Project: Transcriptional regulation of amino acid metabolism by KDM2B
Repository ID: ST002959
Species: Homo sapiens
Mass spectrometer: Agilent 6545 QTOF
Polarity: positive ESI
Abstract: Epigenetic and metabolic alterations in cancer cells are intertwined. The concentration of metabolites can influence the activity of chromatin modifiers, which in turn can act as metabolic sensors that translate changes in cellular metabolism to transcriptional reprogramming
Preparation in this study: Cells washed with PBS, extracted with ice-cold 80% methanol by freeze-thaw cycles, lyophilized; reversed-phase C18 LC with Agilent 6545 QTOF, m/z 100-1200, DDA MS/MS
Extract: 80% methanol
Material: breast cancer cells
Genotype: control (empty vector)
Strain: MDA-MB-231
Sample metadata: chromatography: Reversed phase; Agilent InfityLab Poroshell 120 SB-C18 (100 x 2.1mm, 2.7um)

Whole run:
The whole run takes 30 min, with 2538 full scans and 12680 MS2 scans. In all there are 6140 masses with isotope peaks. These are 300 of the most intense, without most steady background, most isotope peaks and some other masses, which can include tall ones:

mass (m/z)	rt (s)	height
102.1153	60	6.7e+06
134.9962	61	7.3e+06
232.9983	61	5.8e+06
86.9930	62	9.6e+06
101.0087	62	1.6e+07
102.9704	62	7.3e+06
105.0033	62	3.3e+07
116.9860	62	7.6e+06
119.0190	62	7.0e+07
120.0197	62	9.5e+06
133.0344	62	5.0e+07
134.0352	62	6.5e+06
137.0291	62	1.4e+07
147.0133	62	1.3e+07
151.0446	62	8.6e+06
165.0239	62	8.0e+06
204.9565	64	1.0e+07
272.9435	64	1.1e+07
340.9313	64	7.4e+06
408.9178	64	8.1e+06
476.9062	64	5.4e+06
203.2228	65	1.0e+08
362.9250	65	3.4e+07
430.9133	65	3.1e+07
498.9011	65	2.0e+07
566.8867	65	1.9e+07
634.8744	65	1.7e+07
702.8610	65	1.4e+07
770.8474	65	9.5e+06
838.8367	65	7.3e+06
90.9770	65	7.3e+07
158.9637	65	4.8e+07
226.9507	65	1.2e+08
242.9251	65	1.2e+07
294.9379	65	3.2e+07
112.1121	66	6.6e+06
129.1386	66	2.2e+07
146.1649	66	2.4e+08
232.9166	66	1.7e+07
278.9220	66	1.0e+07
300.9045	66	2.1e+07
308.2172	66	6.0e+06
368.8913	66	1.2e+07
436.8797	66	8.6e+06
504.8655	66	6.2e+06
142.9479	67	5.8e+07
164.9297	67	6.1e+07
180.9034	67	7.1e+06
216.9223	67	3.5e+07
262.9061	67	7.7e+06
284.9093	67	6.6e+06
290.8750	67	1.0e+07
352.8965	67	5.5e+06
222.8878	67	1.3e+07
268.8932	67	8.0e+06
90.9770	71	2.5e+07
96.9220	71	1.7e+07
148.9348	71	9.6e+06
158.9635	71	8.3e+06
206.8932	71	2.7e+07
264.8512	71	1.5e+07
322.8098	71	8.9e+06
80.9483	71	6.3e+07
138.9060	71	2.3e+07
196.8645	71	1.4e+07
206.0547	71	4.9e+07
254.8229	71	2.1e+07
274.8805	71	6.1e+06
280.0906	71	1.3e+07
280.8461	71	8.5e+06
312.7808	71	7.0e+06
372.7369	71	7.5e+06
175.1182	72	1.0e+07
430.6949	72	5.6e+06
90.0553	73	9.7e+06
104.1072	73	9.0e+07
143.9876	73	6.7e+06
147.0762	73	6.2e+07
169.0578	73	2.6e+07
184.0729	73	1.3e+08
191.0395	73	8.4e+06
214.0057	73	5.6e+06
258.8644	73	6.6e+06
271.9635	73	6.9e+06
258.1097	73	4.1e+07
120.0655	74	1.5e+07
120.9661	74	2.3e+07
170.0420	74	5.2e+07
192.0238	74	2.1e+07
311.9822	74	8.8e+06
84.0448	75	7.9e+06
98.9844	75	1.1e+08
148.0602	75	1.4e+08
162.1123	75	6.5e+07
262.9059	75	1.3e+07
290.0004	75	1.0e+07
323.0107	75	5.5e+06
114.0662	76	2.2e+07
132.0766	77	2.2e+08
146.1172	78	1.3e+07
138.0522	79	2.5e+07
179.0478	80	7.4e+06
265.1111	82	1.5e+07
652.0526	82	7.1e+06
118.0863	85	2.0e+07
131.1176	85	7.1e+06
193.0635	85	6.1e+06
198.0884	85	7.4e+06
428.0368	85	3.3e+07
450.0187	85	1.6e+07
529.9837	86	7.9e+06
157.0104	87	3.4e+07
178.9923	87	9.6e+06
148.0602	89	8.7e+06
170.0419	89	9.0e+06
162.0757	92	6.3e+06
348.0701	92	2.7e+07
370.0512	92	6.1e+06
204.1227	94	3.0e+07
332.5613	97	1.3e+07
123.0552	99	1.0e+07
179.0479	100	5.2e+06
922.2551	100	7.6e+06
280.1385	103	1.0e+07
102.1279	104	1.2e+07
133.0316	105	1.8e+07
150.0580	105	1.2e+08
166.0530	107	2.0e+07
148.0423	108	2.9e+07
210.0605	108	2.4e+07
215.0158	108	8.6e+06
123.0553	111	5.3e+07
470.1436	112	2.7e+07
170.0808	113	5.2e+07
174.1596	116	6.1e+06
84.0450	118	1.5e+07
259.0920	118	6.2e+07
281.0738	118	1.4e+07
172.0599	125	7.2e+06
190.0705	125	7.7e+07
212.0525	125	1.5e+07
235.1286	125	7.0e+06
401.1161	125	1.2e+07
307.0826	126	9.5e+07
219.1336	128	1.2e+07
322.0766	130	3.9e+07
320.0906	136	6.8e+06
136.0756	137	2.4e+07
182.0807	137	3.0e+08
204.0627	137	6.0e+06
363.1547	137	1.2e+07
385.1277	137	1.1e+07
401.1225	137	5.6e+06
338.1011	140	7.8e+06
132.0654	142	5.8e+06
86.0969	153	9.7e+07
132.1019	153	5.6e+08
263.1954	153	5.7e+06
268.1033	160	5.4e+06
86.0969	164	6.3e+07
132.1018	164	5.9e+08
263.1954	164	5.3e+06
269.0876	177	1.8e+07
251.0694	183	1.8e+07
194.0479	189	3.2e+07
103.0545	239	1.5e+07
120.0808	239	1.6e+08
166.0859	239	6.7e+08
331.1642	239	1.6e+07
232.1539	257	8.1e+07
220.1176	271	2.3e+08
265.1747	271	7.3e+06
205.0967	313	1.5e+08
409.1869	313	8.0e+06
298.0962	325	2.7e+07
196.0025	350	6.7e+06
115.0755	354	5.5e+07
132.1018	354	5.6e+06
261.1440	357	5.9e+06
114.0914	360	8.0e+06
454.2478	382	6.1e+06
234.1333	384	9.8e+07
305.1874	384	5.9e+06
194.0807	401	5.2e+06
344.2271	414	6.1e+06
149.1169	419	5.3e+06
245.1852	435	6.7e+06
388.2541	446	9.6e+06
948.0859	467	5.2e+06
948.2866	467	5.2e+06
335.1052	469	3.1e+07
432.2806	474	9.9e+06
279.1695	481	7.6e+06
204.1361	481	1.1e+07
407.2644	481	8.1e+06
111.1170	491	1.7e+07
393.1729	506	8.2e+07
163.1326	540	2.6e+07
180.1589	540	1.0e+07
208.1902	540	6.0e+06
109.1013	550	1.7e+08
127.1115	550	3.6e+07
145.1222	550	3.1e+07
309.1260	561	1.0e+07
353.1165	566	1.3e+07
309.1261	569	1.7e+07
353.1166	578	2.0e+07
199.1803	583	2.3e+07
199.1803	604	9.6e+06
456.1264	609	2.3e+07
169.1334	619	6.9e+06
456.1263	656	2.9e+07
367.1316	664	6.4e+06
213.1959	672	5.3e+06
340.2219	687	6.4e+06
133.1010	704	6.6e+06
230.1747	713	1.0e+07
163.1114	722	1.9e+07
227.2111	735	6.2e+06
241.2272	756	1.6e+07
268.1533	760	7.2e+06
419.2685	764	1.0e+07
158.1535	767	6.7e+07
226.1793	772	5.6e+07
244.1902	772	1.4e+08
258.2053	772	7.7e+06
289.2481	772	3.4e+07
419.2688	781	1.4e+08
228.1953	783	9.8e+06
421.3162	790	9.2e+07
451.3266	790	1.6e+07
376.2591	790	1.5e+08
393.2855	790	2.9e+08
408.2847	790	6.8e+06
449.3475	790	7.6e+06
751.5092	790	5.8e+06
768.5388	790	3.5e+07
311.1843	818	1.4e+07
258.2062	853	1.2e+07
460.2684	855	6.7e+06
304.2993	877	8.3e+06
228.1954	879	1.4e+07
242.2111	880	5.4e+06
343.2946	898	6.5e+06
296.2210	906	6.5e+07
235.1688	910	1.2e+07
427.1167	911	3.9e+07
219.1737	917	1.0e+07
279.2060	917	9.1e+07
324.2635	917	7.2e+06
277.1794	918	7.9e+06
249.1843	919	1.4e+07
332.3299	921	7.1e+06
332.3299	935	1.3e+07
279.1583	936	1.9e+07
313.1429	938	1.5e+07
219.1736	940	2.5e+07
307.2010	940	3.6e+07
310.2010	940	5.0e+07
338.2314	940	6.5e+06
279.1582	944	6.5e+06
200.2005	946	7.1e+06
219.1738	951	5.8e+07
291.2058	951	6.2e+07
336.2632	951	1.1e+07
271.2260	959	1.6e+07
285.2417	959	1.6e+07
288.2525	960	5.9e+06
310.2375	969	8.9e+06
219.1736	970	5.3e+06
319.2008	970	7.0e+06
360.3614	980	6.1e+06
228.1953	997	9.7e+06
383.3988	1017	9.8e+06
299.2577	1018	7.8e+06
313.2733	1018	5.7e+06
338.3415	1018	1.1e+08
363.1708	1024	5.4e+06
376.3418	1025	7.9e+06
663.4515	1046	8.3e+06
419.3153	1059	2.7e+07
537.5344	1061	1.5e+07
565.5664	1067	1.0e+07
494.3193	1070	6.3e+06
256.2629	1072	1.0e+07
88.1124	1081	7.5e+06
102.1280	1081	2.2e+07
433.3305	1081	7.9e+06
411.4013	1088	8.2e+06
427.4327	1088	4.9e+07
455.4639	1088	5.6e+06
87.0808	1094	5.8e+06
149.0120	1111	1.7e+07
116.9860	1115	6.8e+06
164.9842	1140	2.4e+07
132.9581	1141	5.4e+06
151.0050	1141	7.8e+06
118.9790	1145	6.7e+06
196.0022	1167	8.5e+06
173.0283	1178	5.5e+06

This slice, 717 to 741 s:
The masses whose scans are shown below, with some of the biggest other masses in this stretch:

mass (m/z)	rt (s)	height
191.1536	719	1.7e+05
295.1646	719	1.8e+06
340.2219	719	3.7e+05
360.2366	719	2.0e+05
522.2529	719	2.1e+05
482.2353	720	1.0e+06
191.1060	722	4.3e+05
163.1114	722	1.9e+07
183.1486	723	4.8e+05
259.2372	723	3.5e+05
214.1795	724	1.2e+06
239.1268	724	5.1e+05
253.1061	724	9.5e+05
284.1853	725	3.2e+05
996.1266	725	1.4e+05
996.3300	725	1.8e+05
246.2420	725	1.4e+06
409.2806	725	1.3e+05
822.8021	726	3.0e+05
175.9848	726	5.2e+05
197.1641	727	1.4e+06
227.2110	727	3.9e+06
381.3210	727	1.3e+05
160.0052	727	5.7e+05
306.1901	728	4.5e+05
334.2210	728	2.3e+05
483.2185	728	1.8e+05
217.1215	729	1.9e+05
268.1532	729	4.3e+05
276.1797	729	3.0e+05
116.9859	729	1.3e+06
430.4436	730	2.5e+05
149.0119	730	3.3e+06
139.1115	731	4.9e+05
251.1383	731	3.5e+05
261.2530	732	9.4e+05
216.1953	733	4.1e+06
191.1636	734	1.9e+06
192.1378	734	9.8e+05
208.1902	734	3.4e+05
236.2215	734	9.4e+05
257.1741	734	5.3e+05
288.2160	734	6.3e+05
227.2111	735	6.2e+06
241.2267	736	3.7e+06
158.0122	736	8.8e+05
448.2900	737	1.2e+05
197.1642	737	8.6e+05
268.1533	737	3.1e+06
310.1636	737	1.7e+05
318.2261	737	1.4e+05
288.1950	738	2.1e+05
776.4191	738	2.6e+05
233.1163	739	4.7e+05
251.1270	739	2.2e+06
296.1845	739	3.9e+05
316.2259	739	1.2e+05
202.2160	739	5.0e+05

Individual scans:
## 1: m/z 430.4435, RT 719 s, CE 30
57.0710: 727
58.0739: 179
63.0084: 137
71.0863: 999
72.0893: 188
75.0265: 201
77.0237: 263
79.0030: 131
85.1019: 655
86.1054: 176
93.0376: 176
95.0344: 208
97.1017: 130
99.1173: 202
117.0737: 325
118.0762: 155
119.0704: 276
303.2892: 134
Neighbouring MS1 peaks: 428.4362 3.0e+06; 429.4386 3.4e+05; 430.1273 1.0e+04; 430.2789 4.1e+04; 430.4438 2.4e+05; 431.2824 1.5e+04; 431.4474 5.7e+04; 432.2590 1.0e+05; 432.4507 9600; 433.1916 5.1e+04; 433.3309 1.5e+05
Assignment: Small ions: 119.0704 C5H11O3+, 99.1173 C7H15+, 97.1017 C7H13+, 85.1019 C6H13+, 77.0237 C2H5O3+.

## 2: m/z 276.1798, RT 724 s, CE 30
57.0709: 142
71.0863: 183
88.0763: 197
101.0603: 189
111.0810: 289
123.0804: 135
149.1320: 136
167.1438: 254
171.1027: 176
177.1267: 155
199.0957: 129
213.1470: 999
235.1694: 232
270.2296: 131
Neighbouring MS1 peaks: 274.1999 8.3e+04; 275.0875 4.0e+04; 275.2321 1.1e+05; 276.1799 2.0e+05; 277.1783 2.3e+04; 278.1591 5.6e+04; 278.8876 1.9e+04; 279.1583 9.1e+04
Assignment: Ion formula probably C13H26NO5+.
Assigned peaks: m/z 57.0709 C4H9+; m/z 71.0863 C5H11+; m/z 88.0763 C4H10NO+ (C9H16O4 lost); m/z 101.0603 C5H9O2+ (C8H17NO3 lost); m/z 111.0810 C7H11O+ (C6H15NO4 lost); m/z 123.0804 C8H11O+; m/z 149.1320 C11H17+; m/z 167.1438 C11H19O+ (C2H7NO4 lost); m/z 171.1027 C9H15O3+ (C4H11NO2 lost)

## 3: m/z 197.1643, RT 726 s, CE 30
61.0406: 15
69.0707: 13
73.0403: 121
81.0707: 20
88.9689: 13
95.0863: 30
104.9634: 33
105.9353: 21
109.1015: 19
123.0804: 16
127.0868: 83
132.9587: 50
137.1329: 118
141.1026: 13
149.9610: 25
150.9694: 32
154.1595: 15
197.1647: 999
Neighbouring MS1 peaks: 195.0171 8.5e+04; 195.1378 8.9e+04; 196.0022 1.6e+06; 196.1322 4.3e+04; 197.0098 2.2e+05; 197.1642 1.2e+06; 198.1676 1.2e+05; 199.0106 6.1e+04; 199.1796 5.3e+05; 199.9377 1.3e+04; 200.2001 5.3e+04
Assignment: Likely formula C11H20N2O ([M+H]+, ion C11H21N2O+).
Assigned peaks: m/z 69.0707 C5H9+ (C6H12N2O lost); m/z 73.0403 C2H5N2O+ (C9H16 lost); m/z 81.0707 C6H9+ (C5H12N2O lost); m/z 95.0863 C7H11+ (C4H10N2O lost); m/z 109.1015 C8H13+ (C3H8N2O lost); m/z 123.0804 C8H11O+ (C3H10N2 lost); m/z 127.0868 C6H11N2O+ (C5H10 lost); m/z 137.1329 C10H17+ (CH4N2O lost); m/z 141.1026 C7H13N2O+ (C4H8 lost); m/z 154.1595 C10H20N+ (HNCO lost); m/z 197.1647 C11H21N2O+ (precursor)
Possible structures for C11H20N2O [M+H]+ (probability): CC(C)=CCCC(C)=CCNC(N)=O (in silico) 0.06; 7,7,9-trimethyl-1-oxa-3-azaspiro[4.5]dec-2-en-2-amine, CC1CC(C)(C)CC2(CN=C(N)O2)C1 0.05; not listed 0.89

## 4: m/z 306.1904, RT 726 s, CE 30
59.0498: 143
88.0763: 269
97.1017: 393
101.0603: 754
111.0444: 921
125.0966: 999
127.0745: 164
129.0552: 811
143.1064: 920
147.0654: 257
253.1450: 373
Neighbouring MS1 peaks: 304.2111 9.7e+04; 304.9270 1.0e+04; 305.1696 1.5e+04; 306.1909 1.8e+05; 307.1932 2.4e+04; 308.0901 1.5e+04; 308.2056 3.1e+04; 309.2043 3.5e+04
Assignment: The ion is C14H28NO6+.
Assigned peaks: m/z 59.0498 C3H7O+; m/z 97.1017 C7H13+; m/z 101.0603 C5H9O2+; m/z 111.0444 C6H7O2+; m/z 125.0966 C8H13O+ (C6H15NO5 lost); m/z 129.0552 C6H9O3+ (C8H19NO3 lost); m/z 143.1064 C8H15O2+ (C6H13NO4 lost); m/z 147.0654 C6H11O4+ (C8H17NO2 lost); m/z 253.1450 C14H21O4+ (2 H2O + NH3 lost)

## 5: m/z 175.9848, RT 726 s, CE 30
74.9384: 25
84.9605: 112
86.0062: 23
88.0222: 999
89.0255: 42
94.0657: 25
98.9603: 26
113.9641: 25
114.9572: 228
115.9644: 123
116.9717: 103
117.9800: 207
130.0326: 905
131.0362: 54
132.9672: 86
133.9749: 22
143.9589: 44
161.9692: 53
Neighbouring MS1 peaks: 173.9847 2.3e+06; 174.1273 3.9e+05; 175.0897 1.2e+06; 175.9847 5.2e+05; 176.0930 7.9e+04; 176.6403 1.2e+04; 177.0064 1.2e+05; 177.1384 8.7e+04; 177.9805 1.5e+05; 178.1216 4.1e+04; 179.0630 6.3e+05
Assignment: Reads as inorganic or metal-containing ion. This scan alone may not settle the call.

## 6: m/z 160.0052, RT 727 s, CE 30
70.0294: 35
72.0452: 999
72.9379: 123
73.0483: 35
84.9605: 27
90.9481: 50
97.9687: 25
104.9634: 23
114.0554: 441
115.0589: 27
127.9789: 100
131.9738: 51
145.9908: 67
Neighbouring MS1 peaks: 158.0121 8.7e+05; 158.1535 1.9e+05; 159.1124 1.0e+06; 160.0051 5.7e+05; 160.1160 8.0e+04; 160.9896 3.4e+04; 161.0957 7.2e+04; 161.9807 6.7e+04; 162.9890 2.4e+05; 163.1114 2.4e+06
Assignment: Reads as inorganic or metal-containing ion.

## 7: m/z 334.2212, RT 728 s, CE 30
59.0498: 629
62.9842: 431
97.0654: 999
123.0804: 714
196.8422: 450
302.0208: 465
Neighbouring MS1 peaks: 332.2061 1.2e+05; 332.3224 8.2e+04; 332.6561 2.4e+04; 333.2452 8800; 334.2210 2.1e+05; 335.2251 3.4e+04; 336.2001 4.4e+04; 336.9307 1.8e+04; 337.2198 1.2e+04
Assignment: Ion formula probably C16H32NO6+. This scan alone may not settle the call.
Assigned peaks: m/z 59.0498 C3H7O+; m/z 97.0654 C6H9O+; m/z 123.0804 C8H11O+

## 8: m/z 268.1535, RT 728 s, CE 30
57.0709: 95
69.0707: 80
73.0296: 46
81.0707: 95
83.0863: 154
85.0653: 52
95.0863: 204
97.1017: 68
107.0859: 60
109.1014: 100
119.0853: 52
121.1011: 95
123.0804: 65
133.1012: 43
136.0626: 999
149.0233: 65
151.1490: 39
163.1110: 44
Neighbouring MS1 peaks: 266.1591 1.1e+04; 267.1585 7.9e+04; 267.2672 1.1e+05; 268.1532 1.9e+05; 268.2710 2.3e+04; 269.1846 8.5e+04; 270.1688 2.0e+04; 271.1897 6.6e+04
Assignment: Ion formula probably C14H22NO4+. Much of the strong signal is not assigned to this ion.

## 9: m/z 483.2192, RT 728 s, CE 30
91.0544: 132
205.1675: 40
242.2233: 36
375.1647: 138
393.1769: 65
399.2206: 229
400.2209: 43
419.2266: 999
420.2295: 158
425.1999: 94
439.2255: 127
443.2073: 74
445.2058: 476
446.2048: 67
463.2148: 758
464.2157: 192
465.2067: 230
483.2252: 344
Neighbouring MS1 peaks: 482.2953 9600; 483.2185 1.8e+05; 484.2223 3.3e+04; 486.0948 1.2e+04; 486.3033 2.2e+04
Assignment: Ion formula probably C26H29F2N4O3+.
Assigned peaks: m/z 91.0544 C7H7+; m/z 375.1647 C19H21F2N4O2+ (C7H8O lost); m/z 399.2206 C22H28FN4O2+ (C4HFO lost); m/z 425.1999 C23H26FN4O3+ (C3H3F lost); m/z 463.2148 C26H28FN4O3+ (HF lost); m/z 483.2252 C26H29F2N4O3+ (precursor)
Possible structures for C26H28F2N4O3 [M+H]+ (probability): CC1CN(c2c(F)c(NCc3ccccc3)c3c(=O)c(C(=O)O)cn(C4CC4)c3c2F)CC(C)N1 0.16; not listed 0.84

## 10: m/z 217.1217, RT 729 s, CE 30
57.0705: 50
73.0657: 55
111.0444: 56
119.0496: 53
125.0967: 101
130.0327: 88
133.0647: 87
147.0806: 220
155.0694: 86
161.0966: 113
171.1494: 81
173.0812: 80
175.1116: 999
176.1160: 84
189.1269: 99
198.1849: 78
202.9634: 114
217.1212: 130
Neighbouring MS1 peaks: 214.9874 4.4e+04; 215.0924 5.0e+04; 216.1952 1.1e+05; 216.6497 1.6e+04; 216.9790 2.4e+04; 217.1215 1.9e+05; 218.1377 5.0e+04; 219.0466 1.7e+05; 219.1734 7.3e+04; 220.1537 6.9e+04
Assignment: The ion is C14H17O2+.
Assigned peaks: m/z 57.0705 C4H9+ (C10H8O2 lost); m/z 73.0657 C4H9O+ (C10H8O lost); m/z 111.0444 C6H7O2+ (C8H10 lost); m/z 119.0496 C8H7O+ (C6H10O lost); m/z 125.0967 C8H13O+ (C6H4O lost); m/z 133.0647 C9H9O+ (C5H8O lost); m/z 147.0806 C10H11O+ (C4H6O lost); m/z 161.0966 C11H13O+ (C3H4O lost); m/z 175.1116 C12H15O+ (C2H2O lost); m/z 217.1212 C14H17O2+ (precursor)

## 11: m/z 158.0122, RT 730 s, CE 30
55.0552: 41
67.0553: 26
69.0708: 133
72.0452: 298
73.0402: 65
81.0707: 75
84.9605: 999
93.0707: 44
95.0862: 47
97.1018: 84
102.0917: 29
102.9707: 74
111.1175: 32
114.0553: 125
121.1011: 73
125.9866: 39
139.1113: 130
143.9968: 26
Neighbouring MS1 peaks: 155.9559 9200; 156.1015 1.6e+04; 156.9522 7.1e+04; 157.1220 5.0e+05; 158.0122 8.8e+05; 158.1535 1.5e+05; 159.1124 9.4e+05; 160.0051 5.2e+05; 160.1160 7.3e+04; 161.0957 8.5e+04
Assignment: No confident match or formula.

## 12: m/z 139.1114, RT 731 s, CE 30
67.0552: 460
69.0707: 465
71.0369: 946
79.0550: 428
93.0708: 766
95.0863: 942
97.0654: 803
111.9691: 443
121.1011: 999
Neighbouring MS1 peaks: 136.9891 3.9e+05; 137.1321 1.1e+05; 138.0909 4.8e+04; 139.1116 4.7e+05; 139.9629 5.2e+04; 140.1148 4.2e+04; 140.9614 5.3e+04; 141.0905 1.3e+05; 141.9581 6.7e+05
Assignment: The ion is C9H15O+.
Assigned peaks: m/z 67.0552 C5H7+ (C4H8O lost); m/z 69.0707 C5H9+ (C4H6O lost); m/z 79.0550 C6H7+ (C3H8O lost); m/z 93.0708 C7H9+ (C2H6O lost); m/z 95.0863 C7H11+ (C2H4O lost); m/z 97.0654 C6H9O+ (C3H6 lost); m/z 121.1011 C9H13+ (H2O lost)

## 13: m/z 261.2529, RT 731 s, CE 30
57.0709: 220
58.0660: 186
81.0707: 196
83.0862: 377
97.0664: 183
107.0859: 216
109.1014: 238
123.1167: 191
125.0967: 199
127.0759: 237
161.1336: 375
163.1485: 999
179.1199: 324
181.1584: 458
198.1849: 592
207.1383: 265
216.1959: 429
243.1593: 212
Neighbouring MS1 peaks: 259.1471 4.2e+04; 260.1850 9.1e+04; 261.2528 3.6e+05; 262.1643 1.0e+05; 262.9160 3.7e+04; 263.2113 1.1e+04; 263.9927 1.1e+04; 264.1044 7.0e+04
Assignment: Mass differences fit C2H7N to 216.1959.

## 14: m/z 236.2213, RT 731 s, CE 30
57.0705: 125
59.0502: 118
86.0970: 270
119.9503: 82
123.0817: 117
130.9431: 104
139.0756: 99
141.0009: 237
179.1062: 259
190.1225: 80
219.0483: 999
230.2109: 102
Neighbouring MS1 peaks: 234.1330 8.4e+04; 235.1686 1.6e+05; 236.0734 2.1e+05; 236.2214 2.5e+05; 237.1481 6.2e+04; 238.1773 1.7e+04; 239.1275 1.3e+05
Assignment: Unassigned.

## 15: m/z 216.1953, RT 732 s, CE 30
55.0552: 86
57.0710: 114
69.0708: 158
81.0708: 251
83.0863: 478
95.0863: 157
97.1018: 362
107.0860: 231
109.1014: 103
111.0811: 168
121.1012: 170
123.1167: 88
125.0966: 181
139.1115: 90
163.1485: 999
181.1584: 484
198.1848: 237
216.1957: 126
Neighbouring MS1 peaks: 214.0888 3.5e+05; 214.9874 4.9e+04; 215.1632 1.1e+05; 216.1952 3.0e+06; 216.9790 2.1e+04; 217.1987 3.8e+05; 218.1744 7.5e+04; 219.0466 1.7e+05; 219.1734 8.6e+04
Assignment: The ion is C12H26NO2+.
Assigned peaks: m/z 55.0552 C4H7+ (C8H19NO2 lost); m/z 57.0710 C4H9+ (C8H17NO2 lost); m/z 69.0708 C5H9+ (C7H17NO2 lost); m/z 81.0708 C6H9+; m/z 83.0863 C6H11+ (C6H15NO2 lost); m/z 95.0863 C7H11+; m/z 97.1018 C7H13+ (C5H13NO2 lost); m/z 107.0860 C8H11+; m/z 109.1014 C8H13+; m/z 111.0811 C7H11O+; m/z 121.1012 C9H13+; m/z 123.1167 C9H15+; m/z 139.1115 C9H15O+; m/z 163.1485 C12H19+ (2 H2O + NH3 lost); m/z 181.1584 C12H21O+ (H2O + NH3 lost); m/z 216.1957 C12H26NO2+ (precursor)

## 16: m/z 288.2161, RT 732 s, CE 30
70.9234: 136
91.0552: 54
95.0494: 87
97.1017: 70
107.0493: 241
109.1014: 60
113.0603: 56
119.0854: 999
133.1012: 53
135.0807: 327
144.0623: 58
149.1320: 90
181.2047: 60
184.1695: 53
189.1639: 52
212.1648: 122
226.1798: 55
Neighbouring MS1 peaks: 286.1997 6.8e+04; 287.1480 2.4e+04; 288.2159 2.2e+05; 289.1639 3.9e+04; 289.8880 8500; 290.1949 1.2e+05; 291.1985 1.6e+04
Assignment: Ion formula probably C15H30NO4+.
Assigned peaks: m/z 91.0552 C7H7+; m/z 95.0494 C6H7O+; m/z 97.1017 C7H13+ (C8H17NO4 lost); m/z 107.0493 C7H7O+; m/z 109.1014 C8H13+ (C7H17NO4 lost); m/z 113.0603 C6H9O2+ (C9H21NO2 lost); m/z 119.0854 C9H11+; m/z 133.1012 C10H13+; m/z 135.0807 C9H11O+; m/z 149.1320 C11H17+; m/z 184.1695 C11H22NO+ (C4H8O3 lost); m/z 189.1639 C14H21+; m/z 212.1648 C12H22NO2+ (C3H8O2 lost)

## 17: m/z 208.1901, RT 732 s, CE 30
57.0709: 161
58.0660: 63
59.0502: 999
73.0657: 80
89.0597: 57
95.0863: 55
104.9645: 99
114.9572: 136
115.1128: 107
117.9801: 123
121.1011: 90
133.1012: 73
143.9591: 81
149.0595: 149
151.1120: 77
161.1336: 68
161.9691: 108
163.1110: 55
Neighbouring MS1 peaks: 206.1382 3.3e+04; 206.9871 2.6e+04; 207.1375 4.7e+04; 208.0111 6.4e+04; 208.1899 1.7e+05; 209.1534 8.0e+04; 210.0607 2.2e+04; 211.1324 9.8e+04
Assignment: The ion is C10H26NO3+. This ion alone may not settle the call.
Assigned peaks: m/z 57.0709 C4H9+; m/z 59.0502 C3H7O+; m/z 73.0657 C4H9O+; m/z 89.0597 C4H9O2+; m/z 95.0863 C7H11+; m/z 115.1128 C7H15O+

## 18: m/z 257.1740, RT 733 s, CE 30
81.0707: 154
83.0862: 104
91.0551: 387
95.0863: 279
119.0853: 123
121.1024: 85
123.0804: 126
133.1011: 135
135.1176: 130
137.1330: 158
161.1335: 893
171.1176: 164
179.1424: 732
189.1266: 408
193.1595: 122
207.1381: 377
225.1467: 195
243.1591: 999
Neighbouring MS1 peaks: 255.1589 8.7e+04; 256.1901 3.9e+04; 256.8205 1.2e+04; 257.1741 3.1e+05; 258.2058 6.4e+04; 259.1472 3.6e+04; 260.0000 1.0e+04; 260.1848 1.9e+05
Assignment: Tentatively the lipid FA 13:2;O2 methyl ester (C14H24O4, [M+H]+).
Assigned peaks: m/z 81.0707 C6H9+ (C8H16O4 lost); m/z 83.0862 C6H11+ (C8H14O4 lost); m/z 91.0551 C7H7+; m/z 95.0863 C7H11+ (C7H14O4 lost); m/z 119.0853 C9H11+; m/z 121.1024 C9H13+ (C5H12O4 lost); m/z 123.0804 C8H11O+ (C6H14O3 lost); m/z 133.1011 C10H13+; m/z 135.1176 C10H15+ (C4H10O4 lost); m/z 137.1330 C10H17+ (C4H8O4 lost); m/z 161.1335 C12H17+; m/z 171.1176 C13H15+; m/z 193.1595 C13H21O+ (CH2O2 + H2O lost); m/z 207.1381 C13H19O2+; m/z 243.1591 C13H23O4+ (CH2 lost)

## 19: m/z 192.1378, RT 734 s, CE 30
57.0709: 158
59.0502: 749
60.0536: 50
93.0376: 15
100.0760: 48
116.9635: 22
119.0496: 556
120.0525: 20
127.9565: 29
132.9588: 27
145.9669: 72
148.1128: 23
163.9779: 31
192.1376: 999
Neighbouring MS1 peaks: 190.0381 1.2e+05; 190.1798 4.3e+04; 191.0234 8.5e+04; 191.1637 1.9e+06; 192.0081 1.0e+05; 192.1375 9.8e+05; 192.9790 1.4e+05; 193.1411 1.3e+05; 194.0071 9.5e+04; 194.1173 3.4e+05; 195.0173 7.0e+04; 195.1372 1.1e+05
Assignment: Ion formula probably C12H18NO+. This spectrum alone may not be enough to confirm it.
Assigned peaks: m/z 57.0709 C4H9+ (C8H9NO lost); m/z 59.0502 C3H7O+ (C9H11N lost); m/z 100.0760 C5H10NO+ (C7H8 lost); m/z 119.0496 C8H7O+ (C4H11N lost); m/z 192.1376 C12H18NO+ (precursor)

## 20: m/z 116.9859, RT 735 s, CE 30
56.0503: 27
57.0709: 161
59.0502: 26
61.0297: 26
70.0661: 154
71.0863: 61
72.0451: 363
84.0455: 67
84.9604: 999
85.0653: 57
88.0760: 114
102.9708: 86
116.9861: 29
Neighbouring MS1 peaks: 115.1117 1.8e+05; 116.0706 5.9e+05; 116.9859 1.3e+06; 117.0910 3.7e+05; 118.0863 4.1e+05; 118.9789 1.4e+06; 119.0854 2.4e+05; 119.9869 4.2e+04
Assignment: Mass differences fit CH4O to 84.9604.

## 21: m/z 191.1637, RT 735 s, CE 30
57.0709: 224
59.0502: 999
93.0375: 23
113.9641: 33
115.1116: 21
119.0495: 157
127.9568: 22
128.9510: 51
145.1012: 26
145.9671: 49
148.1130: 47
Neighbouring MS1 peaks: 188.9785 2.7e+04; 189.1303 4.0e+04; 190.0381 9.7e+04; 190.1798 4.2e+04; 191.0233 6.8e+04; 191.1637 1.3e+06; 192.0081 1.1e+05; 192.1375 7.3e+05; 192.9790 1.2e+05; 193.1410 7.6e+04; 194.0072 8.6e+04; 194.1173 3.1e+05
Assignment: Likely formula C10H22O3 ([M+H]+, ion C10H23O3+). Class: Organooxygen compounds. This scan alone may not settle the call.
Assigned peaks: m/z 57.0709 C4H9+ (C6H14O3 lost); m/z 59.0502 C3H7O+ (C7H16O2 lost)
Possible structures for C10H22O3 [M+H]+ (probability): 1-(1-butoxypropan-2-yloxy)propan-2-ol, CCCCOCC(C)OCC(C)O 0.07; 3-(3-butoxypropoxy)propan-1-ol, CCCCOCCCOCCCO (in silico) 0.03; not listed 0.90

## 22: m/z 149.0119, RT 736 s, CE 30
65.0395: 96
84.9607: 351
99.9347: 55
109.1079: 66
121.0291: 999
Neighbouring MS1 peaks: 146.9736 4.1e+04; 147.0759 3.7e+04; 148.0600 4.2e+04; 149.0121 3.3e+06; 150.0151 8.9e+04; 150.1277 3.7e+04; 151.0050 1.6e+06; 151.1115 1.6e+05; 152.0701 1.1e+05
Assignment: Reads as inorganic or metal-containing ion. This scan alone may not settle the call.

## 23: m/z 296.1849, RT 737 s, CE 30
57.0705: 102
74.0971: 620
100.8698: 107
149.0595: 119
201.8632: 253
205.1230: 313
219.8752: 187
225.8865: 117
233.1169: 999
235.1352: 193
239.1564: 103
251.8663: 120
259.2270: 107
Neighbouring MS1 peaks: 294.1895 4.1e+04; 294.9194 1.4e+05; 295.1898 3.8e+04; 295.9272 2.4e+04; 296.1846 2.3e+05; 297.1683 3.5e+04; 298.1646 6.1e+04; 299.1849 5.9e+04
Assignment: The ion is C16H26NO4+.

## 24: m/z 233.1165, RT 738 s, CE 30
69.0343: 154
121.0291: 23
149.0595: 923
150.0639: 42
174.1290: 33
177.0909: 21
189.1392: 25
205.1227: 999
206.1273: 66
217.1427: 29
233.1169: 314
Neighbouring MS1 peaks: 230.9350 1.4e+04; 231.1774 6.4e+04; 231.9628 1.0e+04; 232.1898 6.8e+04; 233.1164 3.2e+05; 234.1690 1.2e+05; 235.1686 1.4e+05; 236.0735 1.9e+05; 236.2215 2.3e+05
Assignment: The ion is C14H17O3+. Class: Organooxygen compounds.
Assigned peaks: m/z 69.0343 C4H5O+ (C10H12O2 lost); m/z 149.0595 C9H9O2+ (C5H8O lost); m/z 205.1227 C13H17O2+ (CO lost); m/z 233.1169 C14H17O3+ (precursor)

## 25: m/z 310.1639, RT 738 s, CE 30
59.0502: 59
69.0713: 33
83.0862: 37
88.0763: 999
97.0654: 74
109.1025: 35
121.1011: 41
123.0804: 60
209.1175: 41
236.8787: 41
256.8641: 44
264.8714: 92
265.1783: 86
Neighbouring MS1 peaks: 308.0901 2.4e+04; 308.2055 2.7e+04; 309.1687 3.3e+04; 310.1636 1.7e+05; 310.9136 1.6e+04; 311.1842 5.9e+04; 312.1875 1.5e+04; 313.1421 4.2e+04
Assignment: Ion formula probably C16H24NO5+.
Assigned peaks: m/z 59.0502 C3H7O+; m/z 88.0763 C4H10NO+; m/z 97.0654 C6H9O+; m/z 121.1011 C9H13+ (C7H11NO5 lost); m/z 123.0804 C8H11O+ (C8H13NO4 lost); m/z 209.1175 C12H17O3+ (C4H7NO2 lost)

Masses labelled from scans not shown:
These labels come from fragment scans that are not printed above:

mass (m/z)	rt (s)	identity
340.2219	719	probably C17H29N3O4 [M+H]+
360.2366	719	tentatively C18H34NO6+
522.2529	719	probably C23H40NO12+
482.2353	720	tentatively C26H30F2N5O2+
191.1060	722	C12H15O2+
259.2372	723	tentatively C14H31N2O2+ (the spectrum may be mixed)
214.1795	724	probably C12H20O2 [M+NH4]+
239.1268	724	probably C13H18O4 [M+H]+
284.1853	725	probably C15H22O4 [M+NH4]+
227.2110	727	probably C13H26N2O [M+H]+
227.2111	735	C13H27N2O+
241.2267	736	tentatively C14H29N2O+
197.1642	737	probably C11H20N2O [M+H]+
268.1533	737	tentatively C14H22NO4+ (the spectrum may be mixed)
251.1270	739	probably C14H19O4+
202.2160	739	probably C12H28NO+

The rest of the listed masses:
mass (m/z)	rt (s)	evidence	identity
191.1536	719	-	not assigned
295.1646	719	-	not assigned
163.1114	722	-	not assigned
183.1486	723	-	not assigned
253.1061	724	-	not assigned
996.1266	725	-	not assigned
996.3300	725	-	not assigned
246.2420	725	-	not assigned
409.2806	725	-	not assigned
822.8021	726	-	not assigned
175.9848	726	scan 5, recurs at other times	probably an inorganic or metal-containing ion (perhaps background, or a peak's tail)
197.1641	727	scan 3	probably C11H20N2O [M+H]+
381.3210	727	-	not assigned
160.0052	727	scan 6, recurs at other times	probably an inorganic or metal-containing ion (perhaps background, or a peak's tail)
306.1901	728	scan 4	C14H28NO6+
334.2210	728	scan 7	tentatively C16H32NO6+
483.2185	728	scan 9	tentatively C26H29F2N4O3+
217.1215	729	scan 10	C14H17O2+
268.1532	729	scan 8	tentatively C14H22NO4+ (the spectrum may be mixed)
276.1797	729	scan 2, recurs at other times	tentatively C13H26NO5+ (perhaps background, or a peak's tail)
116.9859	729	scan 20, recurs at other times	not assigned (perhaps background, or a peak's tail)
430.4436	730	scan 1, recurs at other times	not assigned (perhaps background, or a peak's tail)
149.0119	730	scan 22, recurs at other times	probably an inorganic or metal-containing ion (perhaps background, or a peak's tail)
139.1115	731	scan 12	C9H15O+
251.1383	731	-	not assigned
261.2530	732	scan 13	not assigned
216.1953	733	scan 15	C12H26NO2+
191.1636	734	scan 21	probably C10H22O3 [M+H]+
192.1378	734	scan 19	tentatively C12H18NO+
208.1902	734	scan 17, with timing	probably [M+NH4]+ of the molecule that gives 191.1636 (C10H22O3)
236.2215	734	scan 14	not assigned
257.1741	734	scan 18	tentatively FA 13:2;O2 methyl ester, C14H24O4 [M+H]+
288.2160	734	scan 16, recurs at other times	tentatively C15H30NO4+ (perhaps background, or a peak's tail)
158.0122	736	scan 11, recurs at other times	not assigned (perhaps background, or a peak's tail)
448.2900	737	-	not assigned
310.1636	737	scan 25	tentatively C16H24NO5+
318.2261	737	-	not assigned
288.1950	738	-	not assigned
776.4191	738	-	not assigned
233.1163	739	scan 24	C14H17O3+
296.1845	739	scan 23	probably C16H26NO4+
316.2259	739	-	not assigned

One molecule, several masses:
- At 734 s, 2 masses probably come from one molecule, C10H22O3: 191.1636 [M+H]+ and 208.1902 [M+NH4]+.